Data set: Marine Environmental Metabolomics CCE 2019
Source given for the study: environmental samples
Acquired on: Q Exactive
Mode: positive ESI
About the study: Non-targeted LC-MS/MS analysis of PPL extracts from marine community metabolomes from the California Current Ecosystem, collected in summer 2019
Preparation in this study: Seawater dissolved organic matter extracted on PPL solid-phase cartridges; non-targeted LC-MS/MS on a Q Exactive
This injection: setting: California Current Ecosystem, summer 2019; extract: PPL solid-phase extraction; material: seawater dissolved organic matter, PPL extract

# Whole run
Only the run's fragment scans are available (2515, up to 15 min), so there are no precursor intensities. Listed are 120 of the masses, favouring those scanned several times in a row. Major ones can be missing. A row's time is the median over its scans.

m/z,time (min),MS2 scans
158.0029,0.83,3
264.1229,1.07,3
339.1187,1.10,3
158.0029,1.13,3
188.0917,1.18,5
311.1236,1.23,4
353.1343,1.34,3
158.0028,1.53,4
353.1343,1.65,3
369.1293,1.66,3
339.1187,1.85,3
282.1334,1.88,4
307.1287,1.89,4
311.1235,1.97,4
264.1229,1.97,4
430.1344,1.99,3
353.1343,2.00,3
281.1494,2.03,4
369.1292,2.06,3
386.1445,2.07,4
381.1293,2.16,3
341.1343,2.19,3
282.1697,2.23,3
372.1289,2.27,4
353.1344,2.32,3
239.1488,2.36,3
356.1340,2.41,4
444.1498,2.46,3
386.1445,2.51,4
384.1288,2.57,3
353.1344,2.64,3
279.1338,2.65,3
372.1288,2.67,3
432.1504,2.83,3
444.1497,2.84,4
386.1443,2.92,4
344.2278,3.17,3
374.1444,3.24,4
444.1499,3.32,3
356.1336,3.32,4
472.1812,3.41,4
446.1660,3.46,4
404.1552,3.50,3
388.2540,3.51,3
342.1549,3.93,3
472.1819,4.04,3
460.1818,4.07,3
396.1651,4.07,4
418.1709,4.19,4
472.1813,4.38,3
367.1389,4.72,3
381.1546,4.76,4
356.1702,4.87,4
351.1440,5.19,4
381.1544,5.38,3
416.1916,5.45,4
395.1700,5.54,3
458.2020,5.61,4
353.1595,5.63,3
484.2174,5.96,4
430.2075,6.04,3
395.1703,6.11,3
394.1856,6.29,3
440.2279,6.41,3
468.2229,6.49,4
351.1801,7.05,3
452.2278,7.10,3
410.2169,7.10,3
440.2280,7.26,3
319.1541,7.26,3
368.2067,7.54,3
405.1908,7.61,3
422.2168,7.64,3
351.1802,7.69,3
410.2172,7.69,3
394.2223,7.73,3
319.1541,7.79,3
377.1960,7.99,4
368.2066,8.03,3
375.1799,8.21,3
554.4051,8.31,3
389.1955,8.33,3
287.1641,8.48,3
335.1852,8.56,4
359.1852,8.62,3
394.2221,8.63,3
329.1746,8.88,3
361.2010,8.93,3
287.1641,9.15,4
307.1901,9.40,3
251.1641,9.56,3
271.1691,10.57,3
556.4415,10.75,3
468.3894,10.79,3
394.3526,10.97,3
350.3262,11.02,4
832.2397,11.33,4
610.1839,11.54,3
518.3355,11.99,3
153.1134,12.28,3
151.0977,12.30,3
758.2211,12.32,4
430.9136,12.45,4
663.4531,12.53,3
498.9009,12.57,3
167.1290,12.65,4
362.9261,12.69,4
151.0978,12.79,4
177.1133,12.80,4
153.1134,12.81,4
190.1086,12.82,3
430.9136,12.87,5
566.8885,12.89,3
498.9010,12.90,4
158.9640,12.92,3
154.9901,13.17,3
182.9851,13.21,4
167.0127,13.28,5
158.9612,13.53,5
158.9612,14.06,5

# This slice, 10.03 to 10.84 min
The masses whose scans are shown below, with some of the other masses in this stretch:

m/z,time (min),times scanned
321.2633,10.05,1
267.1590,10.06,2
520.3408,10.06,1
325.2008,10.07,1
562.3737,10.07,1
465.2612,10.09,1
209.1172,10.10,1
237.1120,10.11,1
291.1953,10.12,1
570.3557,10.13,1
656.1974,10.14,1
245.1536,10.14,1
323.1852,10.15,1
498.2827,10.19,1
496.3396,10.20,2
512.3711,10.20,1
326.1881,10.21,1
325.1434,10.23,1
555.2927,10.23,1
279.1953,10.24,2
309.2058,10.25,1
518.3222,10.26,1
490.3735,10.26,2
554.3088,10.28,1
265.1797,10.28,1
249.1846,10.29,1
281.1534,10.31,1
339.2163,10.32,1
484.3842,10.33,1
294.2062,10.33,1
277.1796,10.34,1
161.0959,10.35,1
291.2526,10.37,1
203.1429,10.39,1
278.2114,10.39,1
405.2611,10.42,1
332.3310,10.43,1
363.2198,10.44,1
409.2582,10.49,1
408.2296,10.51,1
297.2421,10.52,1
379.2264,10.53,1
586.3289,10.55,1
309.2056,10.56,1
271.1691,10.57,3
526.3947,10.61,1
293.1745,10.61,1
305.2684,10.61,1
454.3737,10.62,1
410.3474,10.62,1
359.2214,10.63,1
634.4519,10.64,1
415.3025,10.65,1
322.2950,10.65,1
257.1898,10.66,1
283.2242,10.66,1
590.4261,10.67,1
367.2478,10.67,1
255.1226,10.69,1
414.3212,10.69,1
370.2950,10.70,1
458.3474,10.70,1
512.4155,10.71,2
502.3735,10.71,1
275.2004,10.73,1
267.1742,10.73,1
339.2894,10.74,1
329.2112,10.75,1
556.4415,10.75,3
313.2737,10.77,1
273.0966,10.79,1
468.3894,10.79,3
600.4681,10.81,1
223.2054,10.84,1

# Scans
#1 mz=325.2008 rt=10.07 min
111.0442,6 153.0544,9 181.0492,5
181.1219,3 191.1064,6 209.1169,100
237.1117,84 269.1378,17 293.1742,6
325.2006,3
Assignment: Ion C18H29O5+, likely [M+H]+ of C18H28O5; structure open.

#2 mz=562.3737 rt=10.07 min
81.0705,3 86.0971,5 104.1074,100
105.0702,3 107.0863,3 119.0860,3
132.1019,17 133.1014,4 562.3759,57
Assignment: [M+H]+ of C32H51NO7; a weak lead is LDGCC 22:6, CCC=CCC=CCC=CCC=CCC=CCC=CCCC(=O)OCC(O)COC(OCC[N+](C)(C)C)C(=O)[O-] or something close to it.
Peak formulas, by exact mass: 86.0971 C5H12N+; 104.1074 C5H14NO+; 132.1019 C6H14NO2+; 133.1014 C10H13+; 562.3759 C32H52NO7+ (precursor)

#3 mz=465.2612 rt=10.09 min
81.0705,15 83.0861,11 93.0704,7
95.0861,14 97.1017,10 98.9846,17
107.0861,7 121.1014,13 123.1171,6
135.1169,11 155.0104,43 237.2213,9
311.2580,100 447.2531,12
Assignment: Best ion formula, uncertain: C22H42O8P+.
Peak formulas, by exact mass: 81.0705 C6H9+; 83.0861 C6H11+; 93.0704 C7H9+; 95.0861 C7H11+; 97.1017 C7H13+; 98.9846 H4O4P+; 107.0861 C8H11+; 121.1014 C9H13+; 123.1171 C9H15+; 135.1169 C10H15+; 155.0104 C3H8O5P+; 237.2213 C16H29O+; 311.2580 C19H35O3+; 447.2531 C22H40O7P+ (H2O lost)

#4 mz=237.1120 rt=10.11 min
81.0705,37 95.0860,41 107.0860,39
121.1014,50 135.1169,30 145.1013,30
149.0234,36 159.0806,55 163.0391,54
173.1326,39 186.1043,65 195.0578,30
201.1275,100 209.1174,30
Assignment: Neutral losses: CO to 209.1174. Small ions: 159.0806 C11H11O+, 149.0234 C8H5O3+, 135.1169 C10H15+, 121.1014 C9H13+, 107.0860 C8H11+, 95.0860 C7H11+, 81.0705 C6H9+. Often a marker: 149.0234 (phthalate); isomers are possible.

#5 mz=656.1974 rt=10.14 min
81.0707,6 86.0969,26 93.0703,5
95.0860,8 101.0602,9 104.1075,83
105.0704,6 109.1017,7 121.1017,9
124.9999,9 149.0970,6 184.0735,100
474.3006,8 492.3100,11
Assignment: Small ions: 149.0970 C10H13O+, 121.1017 C9H13+, 109.1017 C8H13+, 105.0704 C8H9+, 104.1075 C5H14NO+, 101.0602 C5H9O2+, 95.0860 C7H11+, 93.0703 C7H9+, 86.0969 C5H12N+. Often a marker: 104.1075 (choline); isomers are possible.

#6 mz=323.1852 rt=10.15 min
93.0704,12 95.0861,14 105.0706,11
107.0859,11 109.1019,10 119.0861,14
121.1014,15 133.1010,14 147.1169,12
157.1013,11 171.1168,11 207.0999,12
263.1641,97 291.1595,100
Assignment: Ion C18H27O5+, likely [M+H]+ of C18H26O5; structure open. A better scan would help confirm this.
Peak formulas, by exact mass: 93.0704 C7H9+; 95.0861 C7H11+; 105.0706 C8H9+; 107.0859 C8H11+; 109.1019 C8H13+; 119.0861 C9H11+; 121.1014 C9H13+; 133.1010 C10H13+; 147.1169 C11H15+; 171.1168 C13H15+; 263.1641 C16H23O3+ (C2H4O2 lost); 291.1595 C17H23O4+ (CH4O lost)

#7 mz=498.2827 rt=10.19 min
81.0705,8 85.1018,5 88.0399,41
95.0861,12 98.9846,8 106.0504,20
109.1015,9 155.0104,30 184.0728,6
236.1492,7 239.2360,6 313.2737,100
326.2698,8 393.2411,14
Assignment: A weak lead: LPS 16:0, C22H44NO9P, [M+H]+.
Peak formulas, by exact mass: 81.0705 C6H9+; 85.1018 C6H13+; 88.0399 C3H6NO2+; 95.0861 C7H11+; 98.9846 H4O4P+; 106.0504 C3H8NO3+; 109.1015 C8H13+; 155.0104 C3H8O5P+; 236.1492 C10H22NO5+; 313.2737 C19H37O3+; 326.2698 C19H36NO3+; 393.2411 C19H38O6P+

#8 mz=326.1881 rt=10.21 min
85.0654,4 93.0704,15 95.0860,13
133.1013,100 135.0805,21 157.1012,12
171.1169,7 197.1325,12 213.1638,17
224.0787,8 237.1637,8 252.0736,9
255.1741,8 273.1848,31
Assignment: Small ions: 171.1169 C13H15+, 135.0805 C9H11O+, 133.1013 C10H13+, 95.0860 C7H11+, 93.0704 C7H9+. Formula candidates: C18H29ClNO2+, score 0.12.

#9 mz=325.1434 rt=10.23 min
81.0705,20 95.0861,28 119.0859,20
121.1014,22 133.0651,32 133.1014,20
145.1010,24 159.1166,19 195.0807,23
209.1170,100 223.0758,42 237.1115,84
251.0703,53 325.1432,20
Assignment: Ion C20H21O4+, likely [M+H]+ of C20H20O4; structure open.
Peak formulas, by exact mass: 81.0705 C6H9+; 95.0861 C7H11+; 119.0859 C9H11+; 121.1014 C9H13+; 133.0651 C9H9O+; 133.1014 C10H13+; 159.1166 C12H15+; 195.0807 C14H11O+; 209.1170 C12H17O3+; 223.0758 C15H11O2+; 251.0703 C16H11O3+ (C4H10O lost); 325.1432 C20H21O4+ (precursor)

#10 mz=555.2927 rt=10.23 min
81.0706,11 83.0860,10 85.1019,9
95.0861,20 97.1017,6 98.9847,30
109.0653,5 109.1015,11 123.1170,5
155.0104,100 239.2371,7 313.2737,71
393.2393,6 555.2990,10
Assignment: Likely the lipid LPI 16:0 (C25H49O12P, [M+H-H2O]+).
Peak formulas, by exact mass: 81.0706 C6H9+; 83.0860 C6H11+; 85.1019 C6H13+; 95.0861 C7H11+; 97.1017 C7H13+; 98.9847 H4O4P+; 109.0653 C7H9O+; 109.1015 C8H13+; 123.1170 C9H15+; 155.0104 C3H8O5P+; 239.2371 C16H31O+; 313.2737 C19H37O3+; 555.2990 C25H48O11P+ (precursor)

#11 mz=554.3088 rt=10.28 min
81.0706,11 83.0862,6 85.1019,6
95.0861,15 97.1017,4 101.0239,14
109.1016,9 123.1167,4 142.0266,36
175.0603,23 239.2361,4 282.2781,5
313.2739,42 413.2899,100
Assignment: Likely the lipid PE 20:1;O2 (C25H48NO10P, [M+H]+).
Peak formulas, by exact mass: 81.0706 C6H9+; 83.0862 C6H11+; 85.1019 C6H13+; 95.0861 C7H11+; 97.1017 C7H13+; 101.0239 C4H5O3+; 109.1016 C8H13+; 123.1167 C9H15+; 142.0266 C2H9NO4P+; 175.0603 C7H11O5+; 313.2739 C19H37O3+; 413.2899 C23H41O6+

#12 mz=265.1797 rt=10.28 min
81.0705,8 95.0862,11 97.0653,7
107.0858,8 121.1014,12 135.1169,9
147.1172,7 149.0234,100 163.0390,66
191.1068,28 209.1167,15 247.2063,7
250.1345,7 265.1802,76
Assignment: Ion formula C16H25O3+; adduct and structure open.

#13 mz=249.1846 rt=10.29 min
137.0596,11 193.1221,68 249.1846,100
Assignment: [M+H]+ of C16H24O2, probably 3',5'-Bis(tert-butyl)-4'-hydroxyacetophenone, CC(=O)c1cc(C(C)(C)C)c(O)c(C(C)(C)C)c1.
Peak formulas, by exact mass: 137.0596 C8H9O2+; 193.1221 C12H17O2+ (*c1cc(C(C)=O)cc(C(C)(C)C)c1O); 249.1846 C16H25O2+ (precursor)
Chance of each structure for C16H24O2 [M+H]+: 0.86 3',5'-Bis(tert-butyl)-4'-hydroxyacetophenone, CC(=O)c1cc(C(C)(C)C)c(O)c(C(C)(C)C)c1; 0.04 1-(3,5-dibutyl-4-hydroxyphenyl)ethanone, CCCCc1cc(C(C)=O)cc(CCCC)c1O; 0.10 something else

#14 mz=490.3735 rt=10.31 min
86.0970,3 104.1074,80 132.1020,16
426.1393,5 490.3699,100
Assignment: Small ions: 132.1020 C6H14NO2+, 104.1074 C5H14NO+. Often a marker: 104.1074 (choline); isomers are possible. Formula candidates: C26H52NO7+, score 0.79.

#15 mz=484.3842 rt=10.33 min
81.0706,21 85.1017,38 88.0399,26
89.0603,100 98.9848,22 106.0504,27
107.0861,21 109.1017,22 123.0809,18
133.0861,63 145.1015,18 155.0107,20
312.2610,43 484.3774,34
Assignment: Ion formula C24H54NO8+; adduct and structure open. A better scan would help confirm this.
Peak formulas, by exact mass: 81.0706 C6H9+; 85.1017 C6H13+; 89.0603 C4H9O2+; 107.0861 C8H11+; 109.1017 C8H13+; 123.0809 C8H11O+; 133.0861 C6H13O3+

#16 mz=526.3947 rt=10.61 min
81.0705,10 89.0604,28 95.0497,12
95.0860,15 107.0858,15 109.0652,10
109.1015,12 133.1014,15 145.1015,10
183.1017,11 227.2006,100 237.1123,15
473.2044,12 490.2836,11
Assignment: Ion C26H56NO9+, likely [M+NH4]+ of C26H52O9; structure open.
Peak formulas, by exact mass: 81.0705 C6H9+; 89.0604 C4H9O2+; 95.0497 C6H7O+; 95.0860 C7H11+; 107.0858 C8H11+; 109.0652 C7H9O+; 109.1015 C8H13+; 133.1014 C10H13+; 183.1017 C10H15O3+; 227.2006 C14H27O2+; 237.1123 C13H17O4+
Chance of each structure for C26H52O9 [M+NH4]+: 0.23 CCCCCCCCCCCC(=O)OCCOCCOCCOCCOCCOCCOCCO; 0.77 something else

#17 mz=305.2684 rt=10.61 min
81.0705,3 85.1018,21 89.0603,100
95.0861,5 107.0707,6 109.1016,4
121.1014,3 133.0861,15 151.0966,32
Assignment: [M+H]+ of C17H36O4; a weak lead is 2-[2-(2-undecoxyethoxy)ethoxy]ethanol, CCCCCCCCCCCOCCOCCOCCO or something close to it.
Peak formulas, by exact mass: 85.1018 C6H13+; 95.0861 C7H11+; 107.0707 C4H11O3+; 151.0966 C6H15O4+

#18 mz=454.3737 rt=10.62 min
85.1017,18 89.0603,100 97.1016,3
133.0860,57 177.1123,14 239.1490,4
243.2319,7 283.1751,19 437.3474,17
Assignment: [M+NH4]+ of C23H48O7; a weak lead is CCCCCCCCCCCOCCOCCOCCOCCOCCOCCO or something close to it.
Peak formulas, by exact mass: 85.1017 C6H13+; 89.0603 C4H9O2+; 133.0860 C6H13O3+; 177.1123 C8H17O4+; 243.2319 C15H31O2+; 283.1751 C12H27O7+; 437.3474 C23H49O7+ (NH3 lost)

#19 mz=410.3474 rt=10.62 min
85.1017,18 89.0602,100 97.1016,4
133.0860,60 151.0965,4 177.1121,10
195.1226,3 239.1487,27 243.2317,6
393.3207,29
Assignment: [M+NH4]+ of C21H44O6; a weak lead is 2-[2-[2-[2-(2-undecoxyethoxy)ethoxy]ethoxy]ethoxy]ethanol, CCCCCCCCCCCOCCOCCOCCOCCOCCO or something close to it.
Peak formulas, by exact mass: 85.1017 C6H13+; 151.0965 C6H15O4+; 239.1487 C10H23O6+

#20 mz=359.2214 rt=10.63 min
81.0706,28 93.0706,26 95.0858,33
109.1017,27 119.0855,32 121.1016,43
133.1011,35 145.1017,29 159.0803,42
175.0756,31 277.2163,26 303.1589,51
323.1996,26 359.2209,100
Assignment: Ion C22H31O4+, likely [M+H]+ of C22H30O4; structure open.
Peak formulas, by exact mass: 81.0706 C6H9+; 93.0706 C7H9+; 95.0858 C7H11+; 109.1017 C8H13+; 119.0855 C9H11+; 121.1016 C9H13+; 133.1011 C10H13+; 159.0803 C11H11O+; 175.0756 C11H11O2+; 277.2163 C18H29O2+ (C4H2O2 lost); 359.2209 C22H31O4+ (precursor)

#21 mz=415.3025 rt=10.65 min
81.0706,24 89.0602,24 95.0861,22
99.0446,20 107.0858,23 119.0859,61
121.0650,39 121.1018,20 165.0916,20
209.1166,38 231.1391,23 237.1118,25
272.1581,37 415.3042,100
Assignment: Comes out with scan 19, and together they fit one molecule, C21H44O6, as [M+NH4]+ there and [M+Na]+ here. That would make the ion C21H44NaO6+.
Peak formulas, by exact mass: 81.0706 C6H9+; 95.0861 C7H11+; 99.0446 C5H7O2+; 107.0858 C8H11+; 119.0859 C9H11+; 121.0650 C8H9O+; 121.1018 C9H13+; 165.0916 C10H13O2+; 415.3042 C21H44NaO6+ (precursor)

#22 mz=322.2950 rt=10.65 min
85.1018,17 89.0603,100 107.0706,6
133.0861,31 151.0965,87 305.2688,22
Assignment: Appears at about the same time as scan 17, and together they fit one molecule, C17H36O4, as [M+H]+ there and [M+NH4]+ here. [M+NH4]+ of C17H36O4; a weak lead is 2-[2-(2-undecoxyethoxy)ethoxy]ethanol, CCCCCCCCCCCOCCOCCOCCO or something close to it.
Peak formulas, by exact mass: 85.1018 C6H13+; 107.0706 C4H11O3+; 151.0965 C6H15O4+; 305.2688 C17H37O4+ (NH3 lost)

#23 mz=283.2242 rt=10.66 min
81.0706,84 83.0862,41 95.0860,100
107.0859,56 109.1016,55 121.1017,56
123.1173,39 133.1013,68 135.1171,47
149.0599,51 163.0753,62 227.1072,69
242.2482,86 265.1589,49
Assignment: Small ions: 83.0862 C6H11+, 81.0706 C6H9+.

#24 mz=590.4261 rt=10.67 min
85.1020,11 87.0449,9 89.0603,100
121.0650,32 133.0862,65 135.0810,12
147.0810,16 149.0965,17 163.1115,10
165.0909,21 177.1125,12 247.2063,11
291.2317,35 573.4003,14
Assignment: [M+NH4]+ of C31H56O9; a weak lead is CCCCCCCCCc1ccc(OCCOCCOCCOCCOCCOCCOCCOCCO)cc1 or something close to it.
Peak formulas, by exact mass: 85.1020 C6H13+; 87.0449 C4H7O2+; 121.0650 C8H9O+; 135.0810 C9H11O+; 147.0810 C10H11O+; 149.0965 C10H13O+; 163.1115 C11H15O+; 165.0909 C10H13O2+; 247.2063 C17H27O+; 573.4003 C31H57O9+ (NH3 lost)
Chance of each structure for C31H56O9 [M+NH4]+: 0.30 CCCCCCCCCc1ccc(OCCOCCOCCOCCOCCOCCOCCOCCO)cc1; 0.20 CCCCCCC(C)(C)c1ccc(OCCOCCOCCOCCOCCOCCOCCOCCO)cc1; 0.50 something else

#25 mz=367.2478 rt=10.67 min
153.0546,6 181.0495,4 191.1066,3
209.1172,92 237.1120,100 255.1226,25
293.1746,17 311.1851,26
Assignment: Ion C21H35O5+, likely [M+H]+ of C21H34O5; structure open.
Peak formulas, by exact mass: 153.0546 C8H9O3+; 181.0495 C9H9O4+; 209.1172 C12H17O3+; 237.1120 C13H17O4+; 255.1226 C13H19O5+

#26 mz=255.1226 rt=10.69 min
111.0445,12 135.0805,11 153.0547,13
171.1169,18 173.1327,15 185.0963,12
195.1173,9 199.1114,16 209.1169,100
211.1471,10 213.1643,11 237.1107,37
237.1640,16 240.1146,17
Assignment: Ion formula C13H19O5+; adduct and structure open.

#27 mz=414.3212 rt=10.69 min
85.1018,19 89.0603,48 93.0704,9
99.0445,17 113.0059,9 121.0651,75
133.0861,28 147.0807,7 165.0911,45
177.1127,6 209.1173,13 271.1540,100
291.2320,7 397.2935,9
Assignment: Ion C23H44NO5+, likely [M+NH4]+ of C23H40O5; structure open.
Peak formulas, by exact mass: 85.1018 C6H13+; 93.0704 C7H9+; 99.0445 C5H7O2+; 121.0651 C8H9O+; 147.0807 C10H11O+; 165.0911 C10H13O2+; 209.1173 C12H17O3+; 271.1540 C14H23O5+

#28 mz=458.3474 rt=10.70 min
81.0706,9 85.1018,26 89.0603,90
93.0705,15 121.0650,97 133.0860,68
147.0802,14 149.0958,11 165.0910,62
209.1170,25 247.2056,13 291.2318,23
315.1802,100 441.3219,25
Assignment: Ion C25H48NO6+, likely [M+NH4]+ of C25H44O6; structure open.
Peak formulas, by exact mass: 81.0706 C6H9+; 85.1018 C6H13+; 93.0705 C7H9+; 121.0650 C8H9O+; 147.0802 C10H11O+; 149.0958 C10H13O+; 165.0910 C10H13O2+; 209.1170 C12H17O3+; 247.2056 C17H27O+; 315.1802 C16H27O6+; 441.3219 C25H45O6+ (NH3 lost)
Chance of each structure for C25H44O6 [M+NH4]+: 0.28 CCCCCCC(C)(C)c1ccc(OCCOCCOCCOCCOCCO)cc1; 0.14 CCCCCCCCCc1ccc(OCCOCCOCCOCCOCCO)cc1; 0.58 something else

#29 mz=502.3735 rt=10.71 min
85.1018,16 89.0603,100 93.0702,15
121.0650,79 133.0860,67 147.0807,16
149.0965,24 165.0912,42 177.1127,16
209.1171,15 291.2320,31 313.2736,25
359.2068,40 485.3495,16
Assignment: Ion C27H52NO7+, likely [M+NH4]+ of C27H48O7; structure open. Likely class: Benzene and substituted derivatives.
Peak formulas, by exact mass: 85.1018 C6H13+; 93.0702 C7H9+; 121.0650 C8H9O+; 147.0807 C10H11O+; 149.0965 C10H13O+; 165.0912 C10H13O2+; 209.1171 C12H17O3+; 359.2068 C18H31O7+; 485.3495 C27H49O7+ (NH3 lost)
Chance of each structure for C27H48O7 [M+NH4]+: 0.21 CCCCCCC(C)(C)c1ccc(OCCOCCOCCOCCOCCOCCO)cc1; 0.14 CCCCCCCCCc1ccc(OCCOCCOCCOCCOCCOCCO)cc1; 0.65 something else

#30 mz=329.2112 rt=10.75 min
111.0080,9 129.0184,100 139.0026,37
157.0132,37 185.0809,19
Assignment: Ion formula C21H29O3+; adduct and structure open. A better scan would help confirm this. Much of the strong signal is not assigned to this ion.

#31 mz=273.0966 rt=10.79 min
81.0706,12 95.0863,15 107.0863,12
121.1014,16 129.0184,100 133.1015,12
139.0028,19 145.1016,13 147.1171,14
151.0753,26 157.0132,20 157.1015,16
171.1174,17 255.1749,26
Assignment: Best ion formula, uncertain: C12H17O7+.
Peak formulas, by exact mass: 81.0706 C6H9+; 95.0863 C7H11+; 107.0863 C8H11+; 121.1014 C9H13+; 129.0184 C5H5O4+; 133.1015 C10H13+; 151.0753 C9H11O2+; 157.0132 C6H5O5+
Chance of each structure for C12H16O7 [M+H]+: 0.14 C=CCOC(=O)CC(O)(CC(=O)OCC=C)C(=O)O; 0.86 something else

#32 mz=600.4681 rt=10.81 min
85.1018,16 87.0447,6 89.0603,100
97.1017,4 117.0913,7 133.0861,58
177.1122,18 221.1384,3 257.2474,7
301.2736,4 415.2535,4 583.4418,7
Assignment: [M+NH4]+ of C30H62O10; a weak lead is CCCCCCCCCCOCC(C)OCC(C)OCCOCCOCCOCCOCCOCCOCCO or something close to it. Likely class: Organooxygen compounds.
Peak formulas, by exact mass: 85.1018 C6H13+; 87.0447 C4H7O2+; 89.0603 C4H9O2+; 117.0913 C6H13O2+; 133.0861 C6H13O3+; 177.1122 C8H17O4+; 257.2474 C16H33O2+; 301.2736 C18H37O3+; 583.4418 C30H63O10+ (NH3 lost)
Chance of each structure for C30H62O10 [M+NH4]+: 0.41 CCCCCCCCCCOCC(C)OCC(C)OCCOCCOCCOCCOCCOCCOCCO; 0.03 Polidocanol, CCCCCCCCCCCCOCCOCCOCCOCCOCCOCCOCCOCCOCCO; 0.56 something else

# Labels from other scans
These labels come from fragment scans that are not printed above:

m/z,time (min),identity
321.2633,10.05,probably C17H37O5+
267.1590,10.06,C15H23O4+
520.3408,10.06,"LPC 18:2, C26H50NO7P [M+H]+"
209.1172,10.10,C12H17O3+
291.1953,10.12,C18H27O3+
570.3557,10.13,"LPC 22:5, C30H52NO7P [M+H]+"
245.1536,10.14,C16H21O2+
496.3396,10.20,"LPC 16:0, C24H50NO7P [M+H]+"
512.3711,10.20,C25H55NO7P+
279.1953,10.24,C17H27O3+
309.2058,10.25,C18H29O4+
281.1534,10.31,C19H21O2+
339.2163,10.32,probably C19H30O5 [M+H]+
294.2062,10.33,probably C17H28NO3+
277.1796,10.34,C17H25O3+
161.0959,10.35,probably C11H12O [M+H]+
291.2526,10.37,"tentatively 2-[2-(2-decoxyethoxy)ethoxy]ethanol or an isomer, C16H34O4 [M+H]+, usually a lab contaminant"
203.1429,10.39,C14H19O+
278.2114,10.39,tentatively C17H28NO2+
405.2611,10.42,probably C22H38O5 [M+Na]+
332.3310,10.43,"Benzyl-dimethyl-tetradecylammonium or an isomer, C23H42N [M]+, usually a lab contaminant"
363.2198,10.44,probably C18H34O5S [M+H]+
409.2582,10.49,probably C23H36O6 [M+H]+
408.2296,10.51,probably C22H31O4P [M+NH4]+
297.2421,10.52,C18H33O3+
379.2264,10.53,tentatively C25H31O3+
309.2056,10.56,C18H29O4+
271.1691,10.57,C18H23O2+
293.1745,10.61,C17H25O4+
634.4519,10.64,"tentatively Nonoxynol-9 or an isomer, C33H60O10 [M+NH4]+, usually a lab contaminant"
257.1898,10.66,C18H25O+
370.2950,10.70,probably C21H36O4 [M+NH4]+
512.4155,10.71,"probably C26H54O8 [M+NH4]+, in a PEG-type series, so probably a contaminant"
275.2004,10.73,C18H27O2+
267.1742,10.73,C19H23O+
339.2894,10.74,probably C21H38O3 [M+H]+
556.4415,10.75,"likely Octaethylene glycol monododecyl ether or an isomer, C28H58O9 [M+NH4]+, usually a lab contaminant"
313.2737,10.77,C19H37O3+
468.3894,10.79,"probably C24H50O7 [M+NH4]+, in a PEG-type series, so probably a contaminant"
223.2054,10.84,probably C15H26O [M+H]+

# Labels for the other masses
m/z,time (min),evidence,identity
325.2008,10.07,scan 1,probably C18H28O5 [M+H]+
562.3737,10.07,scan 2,"tentatively LDGCC 22:6 or an isomer, C32H51NO7 [M+H]+"
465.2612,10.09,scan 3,tentatively C22H42O8P+
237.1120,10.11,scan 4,not assigned
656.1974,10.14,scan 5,not assigned
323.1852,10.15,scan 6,probably C18H26O5 [M+H]+
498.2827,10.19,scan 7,"tentatively LPS 16:0, C22H44NO9P [M+H]+"
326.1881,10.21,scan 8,not assigned
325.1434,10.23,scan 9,probably C20H20O4 [M+H]+
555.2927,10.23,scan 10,"likely LPI 16:0, C25H49O12P [M+H-H2O]+"
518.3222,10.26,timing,probably [M+Na]+ of the molecule that gives 496.3396 (LPC 16:0)
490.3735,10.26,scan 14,not assigned
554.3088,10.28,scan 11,"likely PE 20:1;O2, C25H48NO10P [M+H]+"
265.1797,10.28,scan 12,probably C16H25O3+
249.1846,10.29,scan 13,"likely 3',5'-Bis(tert-butyl)-4'-hydroxyacetophenone, C16H24O2 [M+H]+, usually a lab contaminant"
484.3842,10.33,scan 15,probably C24H54NO8+
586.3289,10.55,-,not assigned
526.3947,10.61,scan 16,probably C26H52O9 [M+NH4]+
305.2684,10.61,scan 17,"tentatively 2-[2-(2-undecoxyethoxy)ethoxy]ethanol or an isomer, C17H36O4 [M+H]+, usually a lab contaminant"
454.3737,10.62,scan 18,"tentatively CCCCCCCCCCCOCCOCCOCCOCCOCCOCCO or an isomer, C23H48O7 [M+NH4]+, usually a lab contaminant"
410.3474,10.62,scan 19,"tentatively 2-[2-[2-[2-(2-undecoxyethoxy)ethoxy]ethoxy]ethoxy]ethanol or an isomer, C21H44O6 [M+NH4]+, usually a lab contaminant"
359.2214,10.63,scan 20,probably C22H30O4 [M+H]+
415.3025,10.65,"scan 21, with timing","probably [M+Na]+ of the molecule that gives 410.3474 (C21H44O6), usually a lab contaminant"
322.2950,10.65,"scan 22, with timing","probably [M+NH4]+ of the molecule that gives 305.2684 (tentatively 2-[2-(2-undecoxyethoxy)ethoxy]ethanol or an isomer), usually a lab contaminant"
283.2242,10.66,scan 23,not assigned
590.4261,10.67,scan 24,"tentatively CCCCCCCCCc1ccc(OCCOCCOCCOCCOCCOCCOCCOCCO)cc1 or an isomer, C31H56O9 [M+NH4]+, usually a lab contaminant"
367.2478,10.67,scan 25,probably C21H34O5 [M+H]+
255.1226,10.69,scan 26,probably C13H19O5+
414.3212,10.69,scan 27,probably C23H40O5 [M+NH4]+
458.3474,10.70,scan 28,probably C25H44O6 [M+NH4]+
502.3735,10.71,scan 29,probably C27H48O7 [M+NH4]+
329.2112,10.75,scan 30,probably C21H29O3+ (the spectrum may be mixed)
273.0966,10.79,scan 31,tentatively C12H17O7+
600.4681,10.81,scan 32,"tentatively CCCCCCCCCCOCC(C)OCC(C)OCCOCCOCCOCCOCCOCCOCCO or an isomer, C30H62O10 [M+NH4]+, usually a lab contaminant"

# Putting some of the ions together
- At 10.20 min, 2 masses probably come from one molecule, LPC 16:0 (C24H50NO7P): 496.3396 [M+H]+ and 518.3222 [M+Na]+.
- At 10.61 min, 2 masses probably come from one molecule, tentatively 2-[2-(2-undecoxyethoxy)ethoxy]ethanol or an isomer (C17H36O4), usually a lab contaminant: 305.2684 [M+H]+ and 322.2950 [M+NH4]+.
- At 10.62 min, 2 masses probably come from one molecule, tentatively 2-[2-[2-[2-(2-undecoxyethoxy)ethoxy]ethoxy]ethoxy]ethanol or an isomer (C21H44O6), usually a lab contaminant: 410.3474 [M+NH4]+ and 415.3025 [M+Na]+.